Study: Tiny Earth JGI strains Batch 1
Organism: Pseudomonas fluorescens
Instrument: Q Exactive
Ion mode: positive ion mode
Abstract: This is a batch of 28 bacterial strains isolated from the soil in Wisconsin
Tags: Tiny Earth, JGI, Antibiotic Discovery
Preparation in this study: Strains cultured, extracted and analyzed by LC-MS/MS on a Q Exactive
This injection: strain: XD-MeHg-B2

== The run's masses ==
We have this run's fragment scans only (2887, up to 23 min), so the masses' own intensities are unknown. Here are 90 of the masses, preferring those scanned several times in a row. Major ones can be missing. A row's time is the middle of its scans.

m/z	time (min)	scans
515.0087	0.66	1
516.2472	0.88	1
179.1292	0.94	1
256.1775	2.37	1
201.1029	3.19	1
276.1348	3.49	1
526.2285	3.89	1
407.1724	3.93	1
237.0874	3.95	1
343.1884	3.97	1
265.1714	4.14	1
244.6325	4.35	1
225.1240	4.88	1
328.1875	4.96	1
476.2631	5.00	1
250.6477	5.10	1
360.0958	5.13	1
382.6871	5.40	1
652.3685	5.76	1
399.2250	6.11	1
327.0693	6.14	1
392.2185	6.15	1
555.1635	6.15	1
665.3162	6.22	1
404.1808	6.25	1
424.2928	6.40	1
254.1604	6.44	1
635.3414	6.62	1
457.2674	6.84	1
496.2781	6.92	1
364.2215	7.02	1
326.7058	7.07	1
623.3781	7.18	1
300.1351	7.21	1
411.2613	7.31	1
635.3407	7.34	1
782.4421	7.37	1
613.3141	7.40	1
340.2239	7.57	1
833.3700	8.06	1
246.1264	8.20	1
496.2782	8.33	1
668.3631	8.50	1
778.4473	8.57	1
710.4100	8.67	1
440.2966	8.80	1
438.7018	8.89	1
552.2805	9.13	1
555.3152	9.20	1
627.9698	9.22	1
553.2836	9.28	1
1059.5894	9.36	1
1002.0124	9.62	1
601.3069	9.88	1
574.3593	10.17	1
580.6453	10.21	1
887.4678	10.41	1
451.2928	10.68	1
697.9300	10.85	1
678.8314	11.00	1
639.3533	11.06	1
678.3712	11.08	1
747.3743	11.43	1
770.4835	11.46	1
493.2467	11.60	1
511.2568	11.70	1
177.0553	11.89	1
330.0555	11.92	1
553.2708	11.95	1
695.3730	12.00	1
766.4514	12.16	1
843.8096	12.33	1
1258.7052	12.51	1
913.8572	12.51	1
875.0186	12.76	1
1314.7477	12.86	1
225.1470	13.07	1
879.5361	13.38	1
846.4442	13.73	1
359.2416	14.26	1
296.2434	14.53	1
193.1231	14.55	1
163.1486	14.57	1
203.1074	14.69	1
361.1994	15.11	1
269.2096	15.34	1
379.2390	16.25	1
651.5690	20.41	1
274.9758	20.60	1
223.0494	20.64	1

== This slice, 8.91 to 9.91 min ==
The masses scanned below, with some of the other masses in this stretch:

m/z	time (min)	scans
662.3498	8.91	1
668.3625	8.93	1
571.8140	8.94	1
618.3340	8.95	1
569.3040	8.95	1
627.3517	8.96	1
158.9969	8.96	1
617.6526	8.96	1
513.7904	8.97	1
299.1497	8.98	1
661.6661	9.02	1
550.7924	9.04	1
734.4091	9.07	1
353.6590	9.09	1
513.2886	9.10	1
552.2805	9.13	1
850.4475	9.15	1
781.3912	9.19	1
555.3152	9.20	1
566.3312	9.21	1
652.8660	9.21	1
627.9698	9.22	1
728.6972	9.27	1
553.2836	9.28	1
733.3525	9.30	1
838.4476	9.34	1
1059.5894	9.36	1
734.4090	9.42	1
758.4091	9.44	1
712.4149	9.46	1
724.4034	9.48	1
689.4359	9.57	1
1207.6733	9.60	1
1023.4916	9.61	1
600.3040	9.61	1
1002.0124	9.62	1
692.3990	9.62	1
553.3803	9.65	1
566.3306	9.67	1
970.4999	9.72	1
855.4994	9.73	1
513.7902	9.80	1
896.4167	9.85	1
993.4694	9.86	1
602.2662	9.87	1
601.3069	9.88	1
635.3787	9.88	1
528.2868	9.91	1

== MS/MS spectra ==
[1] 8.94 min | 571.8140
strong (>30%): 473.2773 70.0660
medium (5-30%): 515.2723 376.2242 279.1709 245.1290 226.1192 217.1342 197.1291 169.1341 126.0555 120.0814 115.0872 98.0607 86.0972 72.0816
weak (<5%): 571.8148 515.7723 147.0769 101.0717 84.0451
Small ions: 169.1341 C9H17N2O+, 126.0555 C6H8NO2+, 120.0814 C8H10N+, 115.0872 C5H11N2O+, 98.0607 C5H8NO+, 86.0972 C5H12N+.

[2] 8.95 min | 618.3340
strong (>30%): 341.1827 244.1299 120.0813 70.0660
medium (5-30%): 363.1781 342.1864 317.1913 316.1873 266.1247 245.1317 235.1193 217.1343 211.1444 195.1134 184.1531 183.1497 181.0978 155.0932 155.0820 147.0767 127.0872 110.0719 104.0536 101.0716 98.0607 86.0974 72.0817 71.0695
Ion C30H45N6O8+, likely [M+H]+ of C30H44N6O8; structure open. The selected precursor is its M+1 isotope peak.

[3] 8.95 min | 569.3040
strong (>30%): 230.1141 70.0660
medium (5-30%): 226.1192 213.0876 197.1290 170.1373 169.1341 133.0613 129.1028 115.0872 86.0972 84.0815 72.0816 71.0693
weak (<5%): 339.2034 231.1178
Ion formula probably C26H42N5O9+. The selected precursor is its M+1 isotope peak.

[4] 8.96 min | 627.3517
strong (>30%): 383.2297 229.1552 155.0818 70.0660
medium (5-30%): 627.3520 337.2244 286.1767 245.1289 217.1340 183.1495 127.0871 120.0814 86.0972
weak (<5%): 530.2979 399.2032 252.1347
[M+H]+ of C32H46N6O7; a weak lead is Isoleucine, L-prolyl-phenylalanyl-prolylglycyl-prolyl-, CCC(C)C(NC(=O)C1CCCN1C(=O)CNC(=O)C1CCCN1C(=O)C(Cc1ccccc1)NC(=O)C1CCCN1)C(=O)O or something close to it. Class: Polypeptides.
Peaks:
70.0660 C4H8N+
86.0972 C5H12N+
120.0814 C8H10N+
127.0871 C6H11N2O+
155.0818 C7H11N2O2+
183.1495 C10H19N2O+
217.1340 C13H17N2O+
229.1552 C11H21N2O3+
245.1289 C14H17N2O2+
252.1347 C12H18N3O3+
286.1767 C13H24N3O4+
337.2244 C17H29N4O3+
383.2297 C18H31N4O5+
399.2032 C21H27N4O4+
530.2979 C27H40N5O6+
627.3520 precursor

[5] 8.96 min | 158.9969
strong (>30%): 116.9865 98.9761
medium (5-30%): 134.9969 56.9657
Likely inorganic or metal-containing ion.

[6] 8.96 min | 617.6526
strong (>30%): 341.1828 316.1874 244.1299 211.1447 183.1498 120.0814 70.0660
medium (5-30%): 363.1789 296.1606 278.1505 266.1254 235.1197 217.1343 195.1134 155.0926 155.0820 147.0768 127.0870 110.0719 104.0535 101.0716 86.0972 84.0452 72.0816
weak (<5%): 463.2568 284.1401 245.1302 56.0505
Small ions: 155.0820 C7H11N2O2+, 147.0768 C5H11N2O3+, 127.0870 C6H11N2O+, 120.0814 C8H10N+, 110.0719 C5H8N3+, 101.0716 C4H9N2O+, 86.0972 C5H12N+. Possible markers: 120.0814 (phenylalanine immonium), 110.0719 (histidine immonium).

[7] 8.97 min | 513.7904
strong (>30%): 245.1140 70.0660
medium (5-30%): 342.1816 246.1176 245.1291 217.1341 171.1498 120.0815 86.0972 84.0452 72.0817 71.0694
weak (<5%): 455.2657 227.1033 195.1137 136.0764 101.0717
Small ions: 171.1498 C9H19N2O+, 120.0815 C8H10N+, 86.0972 C5H12N+. Possible markers: 120.0815 (phenylalanine immonium).

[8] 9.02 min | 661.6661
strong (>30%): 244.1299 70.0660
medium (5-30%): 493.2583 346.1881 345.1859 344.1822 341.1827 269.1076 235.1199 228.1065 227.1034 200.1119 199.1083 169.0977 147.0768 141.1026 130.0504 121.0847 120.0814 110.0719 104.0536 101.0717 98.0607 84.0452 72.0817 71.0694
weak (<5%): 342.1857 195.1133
Small ions: 169.0977 C8H13N2O2+, 147.0768 C5H11N2O3+, 141.1026 C7H13N2O+, 130.0504 C5H8NO3+, 120.0814 C8H10N+, 110.0719 C5H8N3+, 101.0717 C4H9N2O+, 98.0607 C5H8NO+, 84.0452 C4H6NO+. Possible markers: 120.0814 (phenylalanine immonium).

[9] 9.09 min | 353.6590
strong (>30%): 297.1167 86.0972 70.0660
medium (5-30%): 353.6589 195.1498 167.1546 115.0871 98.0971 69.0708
Small ions: 115.0871 C5H11N2O+, 98.0971 C6H12N+.

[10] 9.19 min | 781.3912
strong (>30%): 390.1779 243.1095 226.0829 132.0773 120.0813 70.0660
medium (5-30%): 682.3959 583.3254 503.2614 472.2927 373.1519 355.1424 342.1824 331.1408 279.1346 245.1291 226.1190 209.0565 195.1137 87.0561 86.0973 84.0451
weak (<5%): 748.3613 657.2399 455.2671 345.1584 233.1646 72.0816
Ion C38H53N8O10+, likely [M+H]+ of C38H52N8O10; structure open. Class: Polypeptides.
Peaks:
70.0660 C4H8N+
72.0816 C4H10N+
84.0451 C4H6NO+
86.0973 C5H12N+
87.0561 C3H7N2O+
120.0813 C8H10N+
132.0773 C4H10N3O2+
195.1137 C10H15N2O2+
209.0565 C9H9N2O4+
226.0829 C9H12N3O4+
226.1190 C10H16N3O3+
243.1095 C9H15N4O4+
245.1291 C14H17N2O2+
279.1346 C14H19N2O4+
342.1824 C19H24N3O3+
345.1584 C18H17N8+
373.1519 C18H21N4O5+
682.3959 C35H52N7O7+

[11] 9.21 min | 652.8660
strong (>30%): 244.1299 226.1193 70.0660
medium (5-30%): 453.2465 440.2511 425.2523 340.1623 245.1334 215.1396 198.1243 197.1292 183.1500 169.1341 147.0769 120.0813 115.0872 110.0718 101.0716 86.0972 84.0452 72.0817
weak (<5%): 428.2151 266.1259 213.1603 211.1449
Small ions: 169.1341 C9H17N2O+, 147.0769 C5H11N2O3+, 120.0813 C8H10N+, 115.0872 C5H11N2O+, 110.0718 C5H8N3+, 101.0716 C4H9N2O+, 86.0972 C5H12N+, 84.0452 C4H6NO+.

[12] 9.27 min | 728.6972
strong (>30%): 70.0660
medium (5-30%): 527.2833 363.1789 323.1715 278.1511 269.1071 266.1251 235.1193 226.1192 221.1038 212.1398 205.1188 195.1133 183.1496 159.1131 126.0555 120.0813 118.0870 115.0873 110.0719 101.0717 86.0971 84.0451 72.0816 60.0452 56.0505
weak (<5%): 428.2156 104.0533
Small ions: 159.1131 C7H15N2O2+, 126.0555 C6H8NO2+, 120.0813 C8H10N+, 118.0870 C5H12NO2+, 115.0873 C5H11N2O+, 110.0719 C5H8N3+, 101.0717 C4H9N2O+, 86.0971 C5H12N+, 84.0451 C4H6NO+. Possible markers: 120.0813 (phenylalanine immonium).

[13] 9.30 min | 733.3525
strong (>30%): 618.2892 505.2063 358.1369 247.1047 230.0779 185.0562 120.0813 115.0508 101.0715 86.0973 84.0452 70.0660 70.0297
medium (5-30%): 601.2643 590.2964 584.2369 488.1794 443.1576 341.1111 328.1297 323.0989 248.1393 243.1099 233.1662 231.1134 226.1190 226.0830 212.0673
Ion C33H49N8O11+, likely [M+H]+ of C33H48N8O11; structure open. Class: Polypeptides.
Peaks:
70.0297 C3H4NO+
70.0660 C4H8N+
84.0452 C4H6NO+
86.0973 C5H12N+
101.0715 C4H9N2O+
115.0508 C4H7N2O2+
120.0813 C8H10N+
185.0562 C7H9N2O4+
212.0673 C8H10N3O4+
226.0830 C9H12N3O4+
226.1190 C10H16N3O3+
230.0779 C8H12N3O5+
231.1134 C13H15N2O2+
233.1662 C14H21N2O+
243.1099 C9H15N4O4+
247.1047 C8H15N4O5+
328.1297 C17H18N3O4+
358.1369 C13H20N5O7+
488.1794 C22H26N5O8+
505.2063 C22H29N6O8+
584.2369 C28H34N5O9+
601.2643 C28H37N6O9+
618.2892 C28H40N7O9+

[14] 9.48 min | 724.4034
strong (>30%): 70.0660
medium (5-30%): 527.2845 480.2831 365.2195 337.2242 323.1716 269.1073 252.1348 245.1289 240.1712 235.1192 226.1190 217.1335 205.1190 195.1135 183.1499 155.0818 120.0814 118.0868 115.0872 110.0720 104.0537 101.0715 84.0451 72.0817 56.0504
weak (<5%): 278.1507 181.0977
Ion C37H54N7O8+, likely [M+H]+ of C37H53N7O8; structure open. Class: Polypeptides.
Peaks:
56.0504 C3H6N+
70.0660 C4H8N+
72.0817 C4H10N+
84.0451 C4H6NO+
101.0715 C4H9N2O+
110.0720 C5H8N3+
115.0872 C5H11N2O+
118.0868 C5H12NO2+
120.0814 C8H10N+
155.0818 C7H11N2O2+
181.0977 C9H13N2O2+
183.1499 C10H19N2O+
195.1135 C10H15N2O2+
205.1190 C8H17N2O4+
217.1335 C13H17N2O+
226.1190 C10H16N3O3+
240.1712 C12H22N3O2+
245.1289 C14H17N2O2+
252.1348 C12H18N3O3+
278.1507 C14H20N3O3+
365.2195 C18H29N4O4+
480.2831 C23H38N5O6+
527.2845 C23H39N6O8+
Possible structures for C37H53N7O8 [M+H]+ (probability):
0.09 CCC(C)C(NC(=O)C1CCCN1C(=O)CNC(=O)C1CCCN1C(=O)C(Cc1ccccc1)NC(=O)C1CCCN1)C(=O)N1CCCC1C(=O)O (in silico)
0.03 CC(C)CC(NC(=O)C1CCCN1C(=O)CNC(=O)C1CCCN1C(=O)C(Cc1ccccc1)NC(=O)C1CCCN1)C(=O)N1CCCC1C(=O)O (in silico)
0.88 other

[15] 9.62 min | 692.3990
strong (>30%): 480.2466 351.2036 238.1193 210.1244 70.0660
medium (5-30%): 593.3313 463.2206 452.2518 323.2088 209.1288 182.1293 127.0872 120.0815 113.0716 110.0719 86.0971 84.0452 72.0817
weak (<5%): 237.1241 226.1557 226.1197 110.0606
Small ions: 127.0872 C6H11N2O+, 120.0815 C8H10N+, 113.0716 C5H9N2O+, 110.0719 C5H8N3+, 86.0971 C5H12N+.

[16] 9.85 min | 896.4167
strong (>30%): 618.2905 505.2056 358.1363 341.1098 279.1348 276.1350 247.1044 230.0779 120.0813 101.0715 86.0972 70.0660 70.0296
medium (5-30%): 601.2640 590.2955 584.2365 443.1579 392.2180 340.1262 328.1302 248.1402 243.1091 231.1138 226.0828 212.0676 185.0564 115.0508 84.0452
Ion C42H58N9O13+, likely [M+H]+ of C42H57N9O13; structure open. Class: Polypeptides.
Peaks:
70.0296 C3H4NO+
70.0660 C4H8N+
84.0452 C4H6NO+
86.0972 C5H12N+
101.0715 C4H9N2O+
115.0508 C4H7N2O2+
120.0813 C8H10N+
185.0564 C7H9N2O4+
212.0676 C8H10N3O4+
226.0828 C9H12N3O4+
230.0779 C8H12N3O5+
231.1138 C13H15N2O2+
247.1044 C8H15N4O5+
248.1402 C13H18N3O2+
276.1350 C14H18N3O3+
279.1348 C14H19N2O4+
328.1302 C17H18N3O4+
340.1262 C13H18N5O6+
392.2180 C18H28N6O4+•

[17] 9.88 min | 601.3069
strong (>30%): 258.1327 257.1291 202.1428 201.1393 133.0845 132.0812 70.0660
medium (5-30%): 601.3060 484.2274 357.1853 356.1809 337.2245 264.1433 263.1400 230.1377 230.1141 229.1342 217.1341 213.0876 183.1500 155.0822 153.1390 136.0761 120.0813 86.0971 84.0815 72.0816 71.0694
Ion formula probably C30H42N5O8+. The selected precursor is its M+1 isotope peak.

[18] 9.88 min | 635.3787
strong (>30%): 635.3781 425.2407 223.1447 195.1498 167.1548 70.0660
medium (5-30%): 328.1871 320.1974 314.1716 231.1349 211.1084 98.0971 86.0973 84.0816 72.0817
Ion C31H51N6O8+, likely [M+H]+ of C31H50N6O8; structure open.
Peaks:
70.0660 C4H8N+
72.0817 C4H10N+
84.0816 C5H10N+
86.0973 C5H12N+
98.0971 C6H12N+
167.1548 C10H19N2+
195.1498 C11H19N2O+
211.1084 C10H15N2O3+
223.1447 C12H19N2O2+
231.1349 C10H19N2O4+
314.1716 C14H24N3O5+
320.1974 C17H26N3O3+
328.1871 C15H26N3O5+
425.2407 C20H33N4O6+
635.3781 precursor

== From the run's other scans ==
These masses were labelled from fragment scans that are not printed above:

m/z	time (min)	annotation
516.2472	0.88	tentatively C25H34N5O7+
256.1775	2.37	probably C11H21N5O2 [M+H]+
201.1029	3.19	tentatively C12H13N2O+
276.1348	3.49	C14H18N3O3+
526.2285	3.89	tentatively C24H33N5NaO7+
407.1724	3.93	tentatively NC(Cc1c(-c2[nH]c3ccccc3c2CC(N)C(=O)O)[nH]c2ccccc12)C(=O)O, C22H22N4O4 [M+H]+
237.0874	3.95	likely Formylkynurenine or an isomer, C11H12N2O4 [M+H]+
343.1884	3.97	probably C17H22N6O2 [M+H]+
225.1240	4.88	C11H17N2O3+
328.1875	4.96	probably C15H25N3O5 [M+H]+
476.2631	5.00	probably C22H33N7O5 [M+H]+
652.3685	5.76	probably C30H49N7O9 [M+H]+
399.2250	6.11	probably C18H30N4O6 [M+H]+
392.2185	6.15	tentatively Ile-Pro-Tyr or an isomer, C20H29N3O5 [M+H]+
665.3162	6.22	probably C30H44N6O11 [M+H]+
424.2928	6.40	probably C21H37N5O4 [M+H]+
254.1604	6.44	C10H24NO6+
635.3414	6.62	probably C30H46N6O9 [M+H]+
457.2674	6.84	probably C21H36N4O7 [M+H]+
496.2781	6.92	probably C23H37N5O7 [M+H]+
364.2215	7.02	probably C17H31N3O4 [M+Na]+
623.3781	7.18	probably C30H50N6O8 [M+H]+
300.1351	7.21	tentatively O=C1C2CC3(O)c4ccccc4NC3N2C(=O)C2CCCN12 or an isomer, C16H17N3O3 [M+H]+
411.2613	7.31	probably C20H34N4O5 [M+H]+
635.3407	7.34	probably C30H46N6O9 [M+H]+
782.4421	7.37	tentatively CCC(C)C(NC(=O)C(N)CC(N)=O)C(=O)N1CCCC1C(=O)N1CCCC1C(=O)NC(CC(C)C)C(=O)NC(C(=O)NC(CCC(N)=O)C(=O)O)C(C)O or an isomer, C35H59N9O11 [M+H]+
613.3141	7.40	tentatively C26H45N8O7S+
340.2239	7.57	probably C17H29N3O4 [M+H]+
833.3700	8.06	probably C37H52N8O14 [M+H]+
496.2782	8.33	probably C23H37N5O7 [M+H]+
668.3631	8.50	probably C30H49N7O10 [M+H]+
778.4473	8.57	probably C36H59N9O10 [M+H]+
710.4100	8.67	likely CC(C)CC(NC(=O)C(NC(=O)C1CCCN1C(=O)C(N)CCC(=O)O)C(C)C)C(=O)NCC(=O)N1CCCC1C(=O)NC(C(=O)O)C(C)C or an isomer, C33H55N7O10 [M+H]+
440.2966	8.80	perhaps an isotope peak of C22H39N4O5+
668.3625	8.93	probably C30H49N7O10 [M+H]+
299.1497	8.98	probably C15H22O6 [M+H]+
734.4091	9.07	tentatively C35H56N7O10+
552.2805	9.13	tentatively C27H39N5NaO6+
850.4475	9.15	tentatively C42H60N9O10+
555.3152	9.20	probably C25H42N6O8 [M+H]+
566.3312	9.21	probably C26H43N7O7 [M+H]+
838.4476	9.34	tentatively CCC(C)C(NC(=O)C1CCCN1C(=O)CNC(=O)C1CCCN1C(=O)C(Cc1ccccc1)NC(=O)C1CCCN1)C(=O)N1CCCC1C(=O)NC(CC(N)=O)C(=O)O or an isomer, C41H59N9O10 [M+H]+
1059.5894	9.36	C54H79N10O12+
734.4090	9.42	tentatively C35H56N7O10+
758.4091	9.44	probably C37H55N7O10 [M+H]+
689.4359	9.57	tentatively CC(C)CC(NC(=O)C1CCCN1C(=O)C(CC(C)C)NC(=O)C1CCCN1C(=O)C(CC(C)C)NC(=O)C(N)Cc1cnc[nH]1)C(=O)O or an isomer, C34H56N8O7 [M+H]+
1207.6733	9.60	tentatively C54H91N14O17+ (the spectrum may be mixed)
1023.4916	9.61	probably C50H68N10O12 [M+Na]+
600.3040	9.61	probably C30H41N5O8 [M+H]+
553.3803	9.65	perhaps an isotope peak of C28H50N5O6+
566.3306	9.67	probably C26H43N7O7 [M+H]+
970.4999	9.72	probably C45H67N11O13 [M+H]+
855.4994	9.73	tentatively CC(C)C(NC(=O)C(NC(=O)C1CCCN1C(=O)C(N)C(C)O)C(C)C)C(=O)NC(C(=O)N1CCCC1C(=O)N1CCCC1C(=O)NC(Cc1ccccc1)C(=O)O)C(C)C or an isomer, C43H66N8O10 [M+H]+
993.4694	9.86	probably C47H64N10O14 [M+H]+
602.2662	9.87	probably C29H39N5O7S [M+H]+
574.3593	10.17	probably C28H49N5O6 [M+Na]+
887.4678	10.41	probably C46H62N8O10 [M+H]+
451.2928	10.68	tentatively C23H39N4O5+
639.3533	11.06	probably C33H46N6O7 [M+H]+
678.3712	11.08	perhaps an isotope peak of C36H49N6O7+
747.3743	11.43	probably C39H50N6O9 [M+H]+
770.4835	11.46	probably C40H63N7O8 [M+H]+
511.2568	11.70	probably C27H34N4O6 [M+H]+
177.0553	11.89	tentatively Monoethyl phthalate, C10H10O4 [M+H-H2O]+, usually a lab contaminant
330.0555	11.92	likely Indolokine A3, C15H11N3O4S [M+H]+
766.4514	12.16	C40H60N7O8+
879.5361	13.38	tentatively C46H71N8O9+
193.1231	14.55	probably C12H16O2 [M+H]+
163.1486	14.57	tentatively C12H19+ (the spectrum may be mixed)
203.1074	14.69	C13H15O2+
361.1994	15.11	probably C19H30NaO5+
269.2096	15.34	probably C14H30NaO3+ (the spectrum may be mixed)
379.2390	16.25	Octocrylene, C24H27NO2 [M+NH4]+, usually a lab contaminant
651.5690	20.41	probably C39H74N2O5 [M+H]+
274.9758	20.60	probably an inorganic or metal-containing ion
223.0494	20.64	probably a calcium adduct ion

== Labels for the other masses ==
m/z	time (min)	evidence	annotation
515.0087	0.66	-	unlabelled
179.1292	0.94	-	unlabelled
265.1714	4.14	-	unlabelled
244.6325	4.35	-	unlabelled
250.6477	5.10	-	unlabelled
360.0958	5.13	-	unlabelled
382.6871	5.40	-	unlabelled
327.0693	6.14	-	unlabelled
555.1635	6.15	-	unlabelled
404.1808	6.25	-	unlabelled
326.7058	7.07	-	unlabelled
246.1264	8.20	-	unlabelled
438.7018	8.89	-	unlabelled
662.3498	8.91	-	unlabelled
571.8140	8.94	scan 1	unlabelled
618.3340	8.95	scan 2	perhaps an isotope peak of C30H45N6O8+
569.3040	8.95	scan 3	perhaps an isotope peak of C26H42N5O9+
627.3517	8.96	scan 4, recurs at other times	tentatively Isoleucine, L-prolyl-phenylalanyl-prolylglycyl-prolyl- or an isomer, C32H46N6O7 [M+H]+ (perhaps background, or a peak's tail)
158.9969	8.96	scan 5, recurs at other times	probably an inorganic or metal-containing ion (perhaps background, or a peak's tail)
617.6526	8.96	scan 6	unlabelled
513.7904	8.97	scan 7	unlabelled
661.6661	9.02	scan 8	unlabelled
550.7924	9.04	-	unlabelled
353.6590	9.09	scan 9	unlabelled
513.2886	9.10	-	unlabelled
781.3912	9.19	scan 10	probably C38H52N8O10 [M+H]+
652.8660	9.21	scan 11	unlabelled
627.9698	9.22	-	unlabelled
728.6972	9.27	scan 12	unlabelled
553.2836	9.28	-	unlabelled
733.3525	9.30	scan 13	probably C33H48N8O11 [M+H]+
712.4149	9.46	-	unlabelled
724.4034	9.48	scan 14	probably C37H53N7O8 [M+H]+
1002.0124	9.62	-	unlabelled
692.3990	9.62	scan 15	unlabelled
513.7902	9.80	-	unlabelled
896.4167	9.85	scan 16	probably C42H57N9O13 [M+H]+
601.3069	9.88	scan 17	perhaps an isotope peak of C30H42N5O8+
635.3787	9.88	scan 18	probably C31H50N6O8 [M+H]+
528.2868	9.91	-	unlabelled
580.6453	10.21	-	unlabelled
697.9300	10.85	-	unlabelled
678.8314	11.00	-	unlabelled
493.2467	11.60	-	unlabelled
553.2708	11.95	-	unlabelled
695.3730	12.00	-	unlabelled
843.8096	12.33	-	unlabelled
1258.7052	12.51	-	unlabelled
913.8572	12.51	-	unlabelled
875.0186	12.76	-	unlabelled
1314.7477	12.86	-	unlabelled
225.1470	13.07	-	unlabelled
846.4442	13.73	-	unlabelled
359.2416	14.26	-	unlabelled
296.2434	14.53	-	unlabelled